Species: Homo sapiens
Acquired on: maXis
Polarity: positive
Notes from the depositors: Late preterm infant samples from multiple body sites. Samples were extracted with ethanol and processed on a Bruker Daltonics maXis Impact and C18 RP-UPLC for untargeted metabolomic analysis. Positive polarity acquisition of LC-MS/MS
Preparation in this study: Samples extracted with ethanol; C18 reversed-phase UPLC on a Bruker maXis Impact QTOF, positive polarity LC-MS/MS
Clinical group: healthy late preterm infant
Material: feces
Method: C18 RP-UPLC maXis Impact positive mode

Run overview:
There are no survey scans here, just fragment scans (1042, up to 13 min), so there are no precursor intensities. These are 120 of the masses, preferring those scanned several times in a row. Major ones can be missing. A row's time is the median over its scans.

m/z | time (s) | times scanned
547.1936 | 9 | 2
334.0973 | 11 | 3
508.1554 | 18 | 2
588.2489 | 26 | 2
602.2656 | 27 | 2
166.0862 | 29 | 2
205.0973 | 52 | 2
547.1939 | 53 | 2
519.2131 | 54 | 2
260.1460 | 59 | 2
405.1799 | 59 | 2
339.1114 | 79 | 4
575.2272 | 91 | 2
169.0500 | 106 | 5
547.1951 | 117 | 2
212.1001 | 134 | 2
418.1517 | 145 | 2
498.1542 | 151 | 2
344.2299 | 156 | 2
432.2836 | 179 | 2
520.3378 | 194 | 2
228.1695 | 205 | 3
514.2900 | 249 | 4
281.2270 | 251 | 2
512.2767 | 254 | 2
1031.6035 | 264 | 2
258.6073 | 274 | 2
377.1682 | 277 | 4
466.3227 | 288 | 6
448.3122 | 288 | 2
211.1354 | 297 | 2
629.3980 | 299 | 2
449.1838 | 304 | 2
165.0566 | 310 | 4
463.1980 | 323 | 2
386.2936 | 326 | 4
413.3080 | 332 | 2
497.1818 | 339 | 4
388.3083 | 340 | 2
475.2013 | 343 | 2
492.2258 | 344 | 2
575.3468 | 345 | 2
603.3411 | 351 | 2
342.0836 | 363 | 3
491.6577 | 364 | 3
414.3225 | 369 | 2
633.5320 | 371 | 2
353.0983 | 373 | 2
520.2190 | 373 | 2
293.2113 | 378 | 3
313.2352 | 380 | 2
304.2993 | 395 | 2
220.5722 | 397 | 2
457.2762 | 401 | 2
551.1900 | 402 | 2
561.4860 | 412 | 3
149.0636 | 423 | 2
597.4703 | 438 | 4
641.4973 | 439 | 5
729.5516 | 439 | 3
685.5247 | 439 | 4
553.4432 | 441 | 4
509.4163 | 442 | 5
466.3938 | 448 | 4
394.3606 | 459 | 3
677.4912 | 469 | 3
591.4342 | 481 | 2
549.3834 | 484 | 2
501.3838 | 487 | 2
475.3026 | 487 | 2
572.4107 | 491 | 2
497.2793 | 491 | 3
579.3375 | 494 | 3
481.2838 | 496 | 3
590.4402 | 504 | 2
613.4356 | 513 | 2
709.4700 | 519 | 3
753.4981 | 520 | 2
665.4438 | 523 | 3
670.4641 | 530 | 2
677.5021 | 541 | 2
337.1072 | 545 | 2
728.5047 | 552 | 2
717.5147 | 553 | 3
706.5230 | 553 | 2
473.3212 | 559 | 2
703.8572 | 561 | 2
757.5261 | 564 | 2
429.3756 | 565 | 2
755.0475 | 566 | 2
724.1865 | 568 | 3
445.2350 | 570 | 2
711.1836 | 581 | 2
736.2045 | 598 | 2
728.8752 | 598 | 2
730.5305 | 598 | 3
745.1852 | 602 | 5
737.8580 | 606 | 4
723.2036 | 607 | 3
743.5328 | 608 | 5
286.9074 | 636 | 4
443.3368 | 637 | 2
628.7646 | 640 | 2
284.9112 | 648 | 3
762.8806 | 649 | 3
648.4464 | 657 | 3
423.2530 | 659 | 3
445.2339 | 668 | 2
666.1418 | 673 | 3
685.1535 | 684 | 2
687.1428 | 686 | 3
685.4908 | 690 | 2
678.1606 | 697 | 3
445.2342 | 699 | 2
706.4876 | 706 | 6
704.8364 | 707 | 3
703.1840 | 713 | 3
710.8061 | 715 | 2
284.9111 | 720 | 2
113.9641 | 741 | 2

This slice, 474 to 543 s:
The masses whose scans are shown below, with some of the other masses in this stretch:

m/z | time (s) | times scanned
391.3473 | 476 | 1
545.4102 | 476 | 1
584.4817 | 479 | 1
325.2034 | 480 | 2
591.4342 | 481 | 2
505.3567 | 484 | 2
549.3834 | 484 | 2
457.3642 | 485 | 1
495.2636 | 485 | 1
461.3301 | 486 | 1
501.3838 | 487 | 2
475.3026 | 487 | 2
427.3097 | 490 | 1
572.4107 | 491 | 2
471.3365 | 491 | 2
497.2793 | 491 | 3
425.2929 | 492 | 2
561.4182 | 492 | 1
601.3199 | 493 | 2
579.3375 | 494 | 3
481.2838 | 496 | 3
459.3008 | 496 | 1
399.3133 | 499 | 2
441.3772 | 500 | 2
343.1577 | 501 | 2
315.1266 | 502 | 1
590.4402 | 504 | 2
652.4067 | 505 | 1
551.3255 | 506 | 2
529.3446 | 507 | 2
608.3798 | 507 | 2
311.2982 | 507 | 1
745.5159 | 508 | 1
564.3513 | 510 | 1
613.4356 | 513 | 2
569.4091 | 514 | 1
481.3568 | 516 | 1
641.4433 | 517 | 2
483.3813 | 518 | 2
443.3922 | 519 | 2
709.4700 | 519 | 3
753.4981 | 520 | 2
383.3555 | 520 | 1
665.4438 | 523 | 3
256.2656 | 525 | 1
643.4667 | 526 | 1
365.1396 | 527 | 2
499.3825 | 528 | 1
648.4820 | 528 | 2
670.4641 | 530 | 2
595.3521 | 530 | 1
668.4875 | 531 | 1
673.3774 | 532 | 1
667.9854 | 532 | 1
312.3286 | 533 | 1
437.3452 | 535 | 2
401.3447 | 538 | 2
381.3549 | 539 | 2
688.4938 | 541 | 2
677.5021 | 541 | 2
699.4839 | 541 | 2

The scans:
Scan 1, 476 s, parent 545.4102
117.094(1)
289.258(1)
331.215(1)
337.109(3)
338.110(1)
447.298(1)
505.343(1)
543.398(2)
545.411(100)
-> Ion formula probably C28H58NaO8+. Another ion of the same compound would help confirm this.

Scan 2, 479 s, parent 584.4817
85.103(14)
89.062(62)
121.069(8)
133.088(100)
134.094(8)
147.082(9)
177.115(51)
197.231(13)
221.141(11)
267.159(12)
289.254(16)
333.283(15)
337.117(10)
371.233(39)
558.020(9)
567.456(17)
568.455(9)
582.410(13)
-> Ion formula probably C30H66NO9+. This scan alone may not settle the call.
Peak formulas, by exact mass: 567.456 = C30H63O9+; 371.233 = C16H35O9+; 289.254 = C20H33O+; 267.159 = C15H23O4+; 221.141 = C10H21O5+; 177.115 = C8H17O4+; 147.082 = C10H11O+; 133.088 = C6H13O3+; 89.062 = C4H9O2+; 85.103 = C6H13+
Ranked candidates for C30H62O9 [M+NH4]+: CCCCCCCCCCCCCCOCCOCCOCCOCCOCCOCCOCCOCCO, p=31%; none of these, p=69%

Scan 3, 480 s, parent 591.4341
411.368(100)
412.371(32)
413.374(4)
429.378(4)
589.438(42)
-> Ion formula probably C35H59O7+. This scan alone may not settle the call.
Peak formulas, by exact mass: 429.378 = C29H49O2+; 411.368 = C29H47O+
Ranked candidates for C35H58O7 [M+H]+: CCC(CCC(C)C1CCC2C3C(=O)C=C4CC(OC5OC(CO)C(O)C(O)C5O)CCC4(C)C3CCC12C)C(C)C, p=18%; none of these, p=82%

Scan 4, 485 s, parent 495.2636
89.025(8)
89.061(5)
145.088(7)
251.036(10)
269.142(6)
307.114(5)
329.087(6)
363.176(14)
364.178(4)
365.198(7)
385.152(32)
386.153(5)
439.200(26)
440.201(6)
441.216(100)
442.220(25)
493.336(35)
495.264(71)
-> Ion formula probably C30H40O4P+. This scan alone may not settle the call.

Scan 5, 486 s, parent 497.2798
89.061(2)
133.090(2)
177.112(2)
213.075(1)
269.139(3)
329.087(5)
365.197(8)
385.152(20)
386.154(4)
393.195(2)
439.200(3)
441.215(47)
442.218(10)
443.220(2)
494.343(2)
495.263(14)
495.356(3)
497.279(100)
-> Tentatively bis(2,4-ditert-butylphenyl) hydrogen phosphate, CC(C)(C)c1ccc(OP(=O)(O)Oc2ccc(C(C)(C)C)cc2C(C)(C)C)c(C(C)(C)C)c1 (C28H43O4P, [M+Na]+). Likely class: Organic phosphoric acids and derivatives. Another ion of the same compound would help confirm this.
Peak formulas, by exact mass: 497.279 = precursor; 441.215 = C24H35NaO4P+; 439.200 = C24H33NaO4P+; 385.152 = C20H27NaO4P+

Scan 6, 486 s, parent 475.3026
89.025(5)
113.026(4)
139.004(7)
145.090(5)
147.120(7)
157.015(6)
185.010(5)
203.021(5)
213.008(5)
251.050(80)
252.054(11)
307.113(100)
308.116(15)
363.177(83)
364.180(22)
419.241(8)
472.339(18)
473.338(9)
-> Tentatively bis(2,4-ditert-butylphenyl) hydrogen phosphate, CC(C)(C)c1ccc(OP(=O)(O)Oc2ccc(C(C)(C)C)cc2C(C)(C)C)c(C(C)(C)C)c1 (C28H43O4P, [M+H]+). Likely class: Organic phosphoric acids and derivatives. This scan alone may not settle the call.
Peak formulas, by exact mass: 419.241 = C24H36O4P+; 363.177 = C20H28O4P+; 307.113 = C16H20O4P+
Ranked candidates for C28H43O4P [M+H]+: bis(2,4-ditert-butylphenyl) hydrogen phosphate, CC(C)(C)c1ccc(OP(=O)(O)Oc2ccc(C(C)(C)C)cc2C(C)(C)C)c(C(C)(C)C)c1, p=51%; none of these, p=49%

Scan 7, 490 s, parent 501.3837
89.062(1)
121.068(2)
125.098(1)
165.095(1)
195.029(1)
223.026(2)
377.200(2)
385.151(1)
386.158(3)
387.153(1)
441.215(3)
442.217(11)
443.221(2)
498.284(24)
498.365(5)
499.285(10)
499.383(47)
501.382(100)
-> Ion formula probably C26H54NaO7+. Another ion of the same compound would help confirm this.

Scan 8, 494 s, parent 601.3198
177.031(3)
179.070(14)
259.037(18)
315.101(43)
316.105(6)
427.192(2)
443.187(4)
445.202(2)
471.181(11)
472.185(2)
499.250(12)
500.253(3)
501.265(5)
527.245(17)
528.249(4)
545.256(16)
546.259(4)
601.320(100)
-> Ion C28H51NaO10P+, likely [M+Na]+ of C28H51O10P; structure open. This scan alone may not settle the call.
Peak formulas, by exact mass: 601.320 = precursor; 545.256 = C24H43NaO10P+; 527.245 = C24H41NaO9P+; 471.181 = C20H33NaO9P+

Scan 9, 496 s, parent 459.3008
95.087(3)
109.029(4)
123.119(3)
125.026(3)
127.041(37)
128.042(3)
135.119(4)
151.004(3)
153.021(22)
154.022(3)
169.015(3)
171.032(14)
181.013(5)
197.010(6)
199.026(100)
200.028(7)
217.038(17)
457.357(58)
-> Ion C24H43O8+, likely [M+H]+ of C24H42O8; structure open. Likely class: Carboxylic acids and derivatives. This scan alone may not settle the call.
Peak formulas, by exact mass: 199.026 = C8H7O6+; 197.010 = C8H5O6+; 181.013 = C8H5O5+; 135.119 = C10H15+; 127.041 = C6H7O3+; 109.029 = C6H5O2+
Ranked candidates for C24H42O8 [M+H]+: tetrabutyl butane-1,2,3,4-tetracarboxylate, CCCCOC(=O)CC(C(=O)OCCCC)C(CC(=O)OCCCC)C(=O)OCCCC, p=30%; tetrakis(2-methylpropyl) butane-1,2,3,4-tetracarboxylate, CC(C)COC(=O)CC(C(=O)OCC(C)C)C(CC(=O)OCC(C)C)C(=O)OCC(C)C, p=10%; tetrabutan-2-yl butane-1,2,3,4-tetracarboxylate, CCC(C)OC(=O)CC(C(=O)OC(C)CC)C(CC(=O)OC(C)CC)C(=O)OC(C)CC, p=4%; tetratert-butyl butane-1,2,3,4-tetracarboxylate, CC(C)(C)OC(=O)CC(C(=O)OC(C)(C)C)C(CC(=O)OC(C)(C)C)C(=O)OC(C)(C)C, p=3%; none of these, p=53%

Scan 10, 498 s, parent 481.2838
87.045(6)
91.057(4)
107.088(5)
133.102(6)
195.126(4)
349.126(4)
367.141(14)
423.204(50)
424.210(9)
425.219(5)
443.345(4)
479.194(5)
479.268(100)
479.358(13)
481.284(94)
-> Appears at about the same time as scan 9, and the two masses fit one molecule, C24H42O8, as [M+H]+ there and [M+Na]+ here. Going by this scan only: Ion C32H37N2O2+, likely [M+H]+ of C32H36N2O2; structure open.

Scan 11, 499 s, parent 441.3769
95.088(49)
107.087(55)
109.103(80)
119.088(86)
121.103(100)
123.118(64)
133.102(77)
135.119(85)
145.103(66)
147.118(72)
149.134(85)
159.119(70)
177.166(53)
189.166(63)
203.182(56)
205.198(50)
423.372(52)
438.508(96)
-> Ion formula probably C30H49O2+. This scan alone may not settle the call.
Peak formulas, by exact mass: 205.198 = C15H25+; 203.182 = C15H23+; 189.166 = C14H21+; 177.166 = C13H21+; 159.119 = C12H15+; 149.134 = C11H17+; 147.118 = C11H15+; 145.103 = C11H13+; 135.119 = C10H15+; 133.102 = C10H13+; 123.118 = C9H15+; 121.103 = C9H13+; 119.088 = C9H11+; 109.103 = C8H13+; 107.087 = C8H11+; 95.088 = C7H11+

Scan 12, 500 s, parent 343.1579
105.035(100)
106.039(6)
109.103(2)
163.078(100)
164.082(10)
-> Tentatively Di(propylene glycol) dibenzoate, CC(COCC(C)OC(=O)c1ccccc1)OC(=O)c1ccccc1 (C20H22O5, [M+H]+). Likely class: Benzene and substituted derivatives.
Peak formulas, by exact mass: 163.078 = C10H11O2+; 105.035 = C7H5O+
Ranked candidates for C20H22O5 [M+H]+: Di(propylene glycol) dibenzoate, CC(COCC(C)OC(=O)c1ccccc1)OC(=O)c1ccccc1, p=61%; 2-(2-benzoyloxypropoxy)propyl benzoate, CC(COC(=O)c1ccccc1)OCC(C)OC(=O)c1ccccc1, p=11%; 3-(3-benzoyloxypropoxy)propyl benzoate, O=C(OCCCOCCCOC(=O)c1ccccc1)c1ccccc1, p=10%; 2-(1-benzoyloxypropan-2-yloxy)propyl benzoate, CC(COC(=O)c1ccccc1)OC(C)COC(=O)c1ccccc1, p=9%; none of these, p=9%

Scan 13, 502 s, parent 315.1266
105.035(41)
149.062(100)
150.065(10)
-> [M+H]+ of C18H18O5; probably Diethylene glycol dibenzoate, O=C(OCCOCCOC(=O)c1ccccc1)c1ccccc1 or a near isomer.
Peak formulas, by exact mass: 149.062 = C9H9O2+; 105.035 = C7H5O+
Ranked candidates for C18H18O5 [M+H]+: Diethylene glycol dibenzoate, O=C(OCCOCCOC(=O)c1ccccc1)c1ccccc1, p=45%; none of these, p=55%

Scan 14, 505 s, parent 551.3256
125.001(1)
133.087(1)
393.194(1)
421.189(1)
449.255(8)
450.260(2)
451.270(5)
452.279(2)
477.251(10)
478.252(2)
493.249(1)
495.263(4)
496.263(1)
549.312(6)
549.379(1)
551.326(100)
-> Ion formula probably C33H44FN2O4+. This scan alone may not settle the call.
Peak formulas, by exact mass: 551.326 = precursor; 495.263 = C29H36FN2O4+; 493.249 = C29H34FN2O4+; 477.251 = C30H34FO4+; 449.255 = C29H34FO3+
Ranked candidates for C33H43FN2O4 [M+H]+: Cc1nc2c(cc(C3CCC(C)(C)CC3)n2C)c(-c2cc(F)c3c(c2C)CCCO3)c1C(OC(C)(C)C)C(=O)O, p=27%; none of these, p=73%

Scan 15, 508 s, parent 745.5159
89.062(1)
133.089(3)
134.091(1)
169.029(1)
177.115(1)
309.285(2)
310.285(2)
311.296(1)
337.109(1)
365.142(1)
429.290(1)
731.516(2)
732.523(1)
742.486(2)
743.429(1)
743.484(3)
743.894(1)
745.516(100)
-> Ion formula probably C38H74NaO12+. Another ion of the same compound would help confirm this.

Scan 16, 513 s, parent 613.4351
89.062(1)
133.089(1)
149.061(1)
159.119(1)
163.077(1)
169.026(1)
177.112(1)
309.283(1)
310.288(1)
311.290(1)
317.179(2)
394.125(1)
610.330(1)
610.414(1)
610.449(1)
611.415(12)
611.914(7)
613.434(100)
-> Ion formula probably C32H62NaO9+. Another ion of the same compound would help confirm this.

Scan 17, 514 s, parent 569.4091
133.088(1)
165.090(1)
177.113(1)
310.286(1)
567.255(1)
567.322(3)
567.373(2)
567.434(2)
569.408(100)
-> Ion formula probably C30H58NaO8+. Another ion of the same compound would help confirm this.

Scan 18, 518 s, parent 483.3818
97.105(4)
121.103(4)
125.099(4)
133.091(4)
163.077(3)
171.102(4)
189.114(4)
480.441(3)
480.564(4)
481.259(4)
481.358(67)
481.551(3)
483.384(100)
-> Ion formula probably C30H52NaO3+. This scan alone may not settle the call.

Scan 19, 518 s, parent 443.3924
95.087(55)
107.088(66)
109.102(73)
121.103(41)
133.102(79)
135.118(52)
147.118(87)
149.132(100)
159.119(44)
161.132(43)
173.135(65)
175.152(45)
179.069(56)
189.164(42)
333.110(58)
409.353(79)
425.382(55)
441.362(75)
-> Ion formula C30H51O2+; adduct and structure open.
Peak formulas, by exact mass: 425.382 = C30H49O+; 409.353 = C29H45O+; 189.164 = C14H21+; 173.135 = C13H17+; 161.132 = C12H17+; 159.119 = C12H15+; 149.132 = C11H17+; 147.118 = C11H15+; 135.118 = C10H15+; 133.102 = C10H13+; 121.103 = C9H13+; 109.102 = C8H13+; 95.087 = C7H11+

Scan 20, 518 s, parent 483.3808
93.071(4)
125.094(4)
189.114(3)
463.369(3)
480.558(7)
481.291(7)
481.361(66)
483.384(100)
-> Ion formula probably C30H52NaO3+. This scan alone may not settle the call.

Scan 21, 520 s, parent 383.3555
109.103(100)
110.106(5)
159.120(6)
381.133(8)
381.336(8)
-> Ion C24H47O3+, likely [M+H]+ of C24H46O3; structure open.
Peak formulas, by exact mass: 159.120 = C12H15+; 109.103 = C8H13+

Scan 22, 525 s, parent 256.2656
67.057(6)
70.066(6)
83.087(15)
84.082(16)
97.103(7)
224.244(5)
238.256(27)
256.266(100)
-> Ion formula probably C16H34NO+. This scan alone may not settle the call.
Peak formulas, by exact mass: 256.266 = precursor; 238.256 = C16H32N+; 97.103 = C7H13+; 84.082 = C5H10N+; 83.087 = C6H11+; 70.066 = C4H8N+

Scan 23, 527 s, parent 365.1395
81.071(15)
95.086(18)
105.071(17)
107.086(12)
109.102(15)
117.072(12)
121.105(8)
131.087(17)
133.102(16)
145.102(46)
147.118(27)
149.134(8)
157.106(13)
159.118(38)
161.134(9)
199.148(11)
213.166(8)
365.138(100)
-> Ion formula probably C22H21O5+.
Peak formulas, by exact mass: 365.138 = precursor; 159.118 = C12H15+; 147.118 = C11H15+; 145.102 = C11H13+; 133.102 = C10H13+; 131.087 = C10H11+; 117.072 = C9H9+; 109.102 = C8H13+; 107.086 = C8H11+; 105.071 = C8H9+; 95.086 = C7H11+; 81.071 = C6H9+

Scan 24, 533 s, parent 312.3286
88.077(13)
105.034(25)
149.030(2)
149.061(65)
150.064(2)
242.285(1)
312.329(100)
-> Ion formula probably C20H42NO+. This scan alone may not settle the call.

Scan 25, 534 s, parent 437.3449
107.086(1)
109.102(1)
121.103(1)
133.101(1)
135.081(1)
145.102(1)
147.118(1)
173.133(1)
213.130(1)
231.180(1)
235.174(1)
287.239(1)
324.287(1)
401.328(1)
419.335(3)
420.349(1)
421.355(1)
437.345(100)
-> Ion formula probably C30H45O2+. This scan alone may not settle the call.
Peak formulas, by exact mass: 437.345 = precursor; 419.335 = C30H43O+; 287.239 = C20H31O+; 213.130 = C15H17O+; 173.133 = C13H17+; 147.118 = C11H15+; 145.102 = C11H13+; 135.081 = C9H11O+; 133.101 = C10H13+; 121.103 = C9H13+; 109.102 = C8H13+; 107.086 = C8H11+
Ranked candidates for C30H44O2 [M+H]+: CC1(C)CCC2(C)CCC3(C)C(=CC(=O)C4C5(C)C=CC(=O)C(C)(C)C5CCC43C)C2C1 (in silico), p=10%; CC1CCC2(C)CCC3(C)C(=CC(=O)C4C5(C)C=CC(=O)C(C)(C)C5CCC43C)C2C1C (in silico), p=8%; CC1(C)CCC2(C)CCC3(C)C(C(=O)C=C4C5(C)C=CC(=O)C(C)(C)C5CCC43C)C2C1, p=3%; none of these, p=79%

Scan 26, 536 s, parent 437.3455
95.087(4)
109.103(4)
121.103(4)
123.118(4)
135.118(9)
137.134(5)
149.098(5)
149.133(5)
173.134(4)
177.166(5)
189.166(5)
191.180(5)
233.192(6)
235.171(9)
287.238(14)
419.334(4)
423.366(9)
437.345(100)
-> Ion formula probably C30H45O2+. This scan alone may not settle the call.
Peak formulas, by exact mass: 437.345 = precursor; 419.334 = C30H43O+; 287.238 = C20H31O+; 235.171 = C15H23O2+; 233.192 = C16H25O+; 191.180 = C14H23+; 189.166 = C14H21+; 177.166 = C13H21+; 173.134 = C13H17+; 149.133 = C11H17+; 149.098 = C10H13O+; 137.134 = C10H17+; 135.118 = C10H15+; 123.118 = C9H15+; 121.103 = C9H13+; 109.103 = C8H13+; 95.087 = C7H11+
Ranked candidates for C30H44O2 [M+H]+: CC1CCC2(C)CCC3(C)C(=CC(=O)C4C5(C)C=CC(=O)C(C)(C)C5CCC43C)C2C1C (in silico), p=9%; CC1(C)CCC2(C)CCC3(C)C(=CC(=O)C4C5(C)C=CC(=O)C(C)(C)C5CCC43C)C2C1 (in silico), p=8%; none of these, p=83%

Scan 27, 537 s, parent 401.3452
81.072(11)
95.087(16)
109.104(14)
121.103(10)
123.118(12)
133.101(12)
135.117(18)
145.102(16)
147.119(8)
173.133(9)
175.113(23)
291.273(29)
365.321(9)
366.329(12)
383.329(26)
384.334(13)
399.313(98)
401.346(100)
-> Ion formula C27H45O2+; adduct and structure open. Likely class: Steroids and steroid derivatives. This scan alone may not settle the call.
Peak formulas, by exact mass: 401.346 = precursor; 383.329 = C27H43O+; 365.321 = C27H41+; 291.273 = C20H35O+; 175.113 = C12H15O+; 173.133 = C13H17+; 147.119 = C11H15+; 145.102 = C11H13+; 135.117 = C10H15+; 133.101 = C10H13+; 123.118 = C9H15+; 121.103 = C9H13+; 95.087 = C7H11+; 81.072 = C6H9+

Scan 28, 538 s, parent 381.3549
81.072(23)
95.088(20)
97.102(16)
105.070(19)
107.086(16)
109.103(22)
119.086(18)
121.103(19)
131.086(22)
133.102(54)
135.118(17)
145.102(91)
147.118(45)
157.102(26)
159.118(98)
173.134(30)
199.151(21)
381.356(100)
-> Ion C28H45+, likely [M+H-2H2O]+ of C28H48O2; structure open.
Peak formulas, by exact mass: 381.356 = precursor; 199.151 = C15H19+; 173.134 = C13H17+; 159.118 = C12H15+; 157.102 = C12H13+; 147.118 = C11H15+; 145.102 = C11H13+; 135.118 = C10H15+; 133.102 = C10H13+; 131.086 = C10H11+; 121.103 = C9H13+; 119.086 = C9H11+; 109.103 = C8H13+; 107.086 = C8H11+; 105.070 = C8H9+; 97.102 = C7H13+; 81.072 = C6H9+

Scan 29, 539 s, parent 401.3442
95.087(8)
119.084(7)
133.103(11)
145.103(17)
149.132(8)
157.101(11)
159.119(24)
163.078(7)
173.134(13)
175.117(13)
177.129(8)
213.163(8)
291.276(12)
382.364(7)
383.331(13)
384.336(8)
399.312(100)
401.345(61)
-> Ion formula probably C27H45O2+. This scan alone may not settle the call.

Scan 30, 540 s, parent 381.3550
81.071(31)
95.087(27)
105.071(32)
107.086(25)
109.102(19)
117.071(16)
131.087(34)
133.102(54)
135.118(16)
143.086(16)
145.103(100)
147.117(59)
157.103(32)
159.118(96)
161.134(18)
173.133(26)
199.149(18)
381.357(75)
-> Ion C28H45+, likely [M+H-2H2O]+ of C28H48O2; structure open.
Peak formulas, by exact mass: 381.357 = precursor; 199.149 = C15H19+; 173.133 = C13H17+; 161.134 = C12H17+; 159.118 = C12H15+; 157.103 = C12H13+; 147.117 = C11H15+; 145.103 = C11H13+; 143.086 = C11H11+; 135.118 = C10H15+; 133.102 = C10H13+; 131.087 = C10H11+; 117.071 = C9H9+; 109.102 = C8H13+; 107.086 = C8H11+; 105.071 = C8H9+; 95.087 = C7H11+; 81.071 = C6H9+

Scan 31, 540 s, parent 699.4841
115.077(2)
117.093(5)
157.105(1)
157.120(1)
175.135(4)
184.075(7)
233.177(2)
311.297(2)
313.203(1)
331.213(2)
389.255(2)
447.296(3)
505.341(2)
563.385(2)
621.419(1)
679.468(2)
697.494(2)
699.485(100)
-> A weak lead: PC 30:4, C38H68NO8P, [M+H]+. The selected precursor is its M+1 isotope peak.

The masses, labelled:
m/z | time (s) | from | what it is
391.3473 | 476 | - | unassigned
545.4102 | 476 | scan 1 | tentatively C28H58NaO8+
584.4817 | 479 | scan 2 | tentatively C30H66NO9+
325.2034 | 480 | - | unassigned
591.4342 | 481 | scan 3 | tentatively C35H59O7+
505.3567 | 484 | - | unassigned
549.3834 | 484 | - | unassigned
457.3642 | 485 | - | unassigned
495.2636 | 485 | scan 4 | tentatively C30H40O4P+
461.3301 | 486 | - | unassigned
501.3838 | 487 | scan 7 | tentatively C26H54NaO7+
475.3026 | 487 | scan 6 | tentatively bis(2,4-ditert-butylphenyl) hydrogen phosphate, C28H43O4P [M+H]+, usually a lab contaminant
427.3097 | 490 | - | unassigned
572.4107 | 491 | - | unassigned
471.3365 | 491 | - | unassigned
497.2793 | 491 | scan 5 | tentatively bis(2,4-ditert-butylphenyl) hydrogen phosphate, C28H43O4P [M+Na]+, usually a lab contaminant
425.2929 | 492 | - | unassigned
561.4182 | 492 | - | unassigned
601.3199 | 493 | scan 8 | probably C28H51O10P [M+Na]+
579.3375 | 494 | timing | probably [M+H]+ of the molecule that gives 601.3199 (C28H51O10P)
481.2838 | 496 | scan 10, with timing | probably C32H36N2O2 [M+H]+, though it may just be [M+Na]+ of the molecule that gives 459.3008 (C24H42O8)
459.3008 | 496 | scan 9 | probably C24H42O8 [M+H]+
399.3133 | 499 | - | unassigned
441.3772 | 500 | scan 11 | tentatively C30H49O2+
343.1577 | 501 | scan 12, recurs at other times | tentatively Di(propylene glycol) dibenzoate, C20H22O5 [M+H]+, usually a lab contaminant (perhaps background, or a peak's tail)
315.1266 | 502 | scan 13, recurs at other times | likely Diethylene glycol dibenzoate or an isomer, C18H18O5 [M+H]+, usually a lab contaminant (perhaps background, or a peak's tail)
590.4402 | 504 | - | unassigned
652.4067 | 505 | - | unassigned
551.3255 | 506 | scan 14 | tentatively C33H44FN2O4+
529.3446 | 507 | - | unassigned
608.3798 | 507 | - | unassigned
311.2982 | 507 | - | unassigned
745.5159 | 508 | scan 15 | tentatively C38H74NaO12+
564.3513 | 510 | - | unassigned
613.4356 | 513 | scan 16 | tentatively C32H62NaO9+
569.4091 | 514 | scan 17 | tentatively C30H58NaO8+
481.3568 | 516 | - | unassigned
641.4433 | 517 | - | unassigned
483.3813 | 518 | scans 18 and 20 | tentatively C30H52NaO3+
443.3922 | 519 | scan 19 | C30H51O2+
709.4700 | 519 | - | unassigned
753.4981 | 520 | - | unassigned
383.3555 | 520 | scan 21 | probably C24H46O3 [M+H]+
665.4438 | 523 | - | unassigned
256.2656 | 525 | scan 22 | tentatively C16H34NO+
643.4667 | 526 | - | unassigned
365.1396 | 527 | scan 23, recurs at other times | tentatively C22H21O5+ (perhaps background, or a peak's tail)
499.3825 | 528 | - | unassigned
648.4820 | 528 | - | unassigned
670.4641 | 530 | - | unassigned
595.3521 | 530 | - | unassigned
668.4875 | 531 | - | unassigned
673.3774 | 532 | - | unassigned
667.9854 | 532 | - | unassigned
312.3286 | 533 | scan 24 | tentatively C20H42NO+
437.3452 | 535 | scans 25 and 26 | tentatively C30H45O2+
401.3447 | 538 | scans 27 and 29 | probably C27H45O2+
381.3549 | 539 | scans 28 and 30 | probably C28H48O2 [M+H-2H2O]+
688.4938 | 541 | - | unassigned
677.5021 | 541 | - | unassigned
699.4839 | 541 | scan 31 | perhaps an isotope peak of C38H69NO8P+

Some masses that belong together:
- At 493 s, 2 masses probably come from one molecule, C28H51O10P: 601.3199 [M+Na]+ and 579.3375 [M+H]+.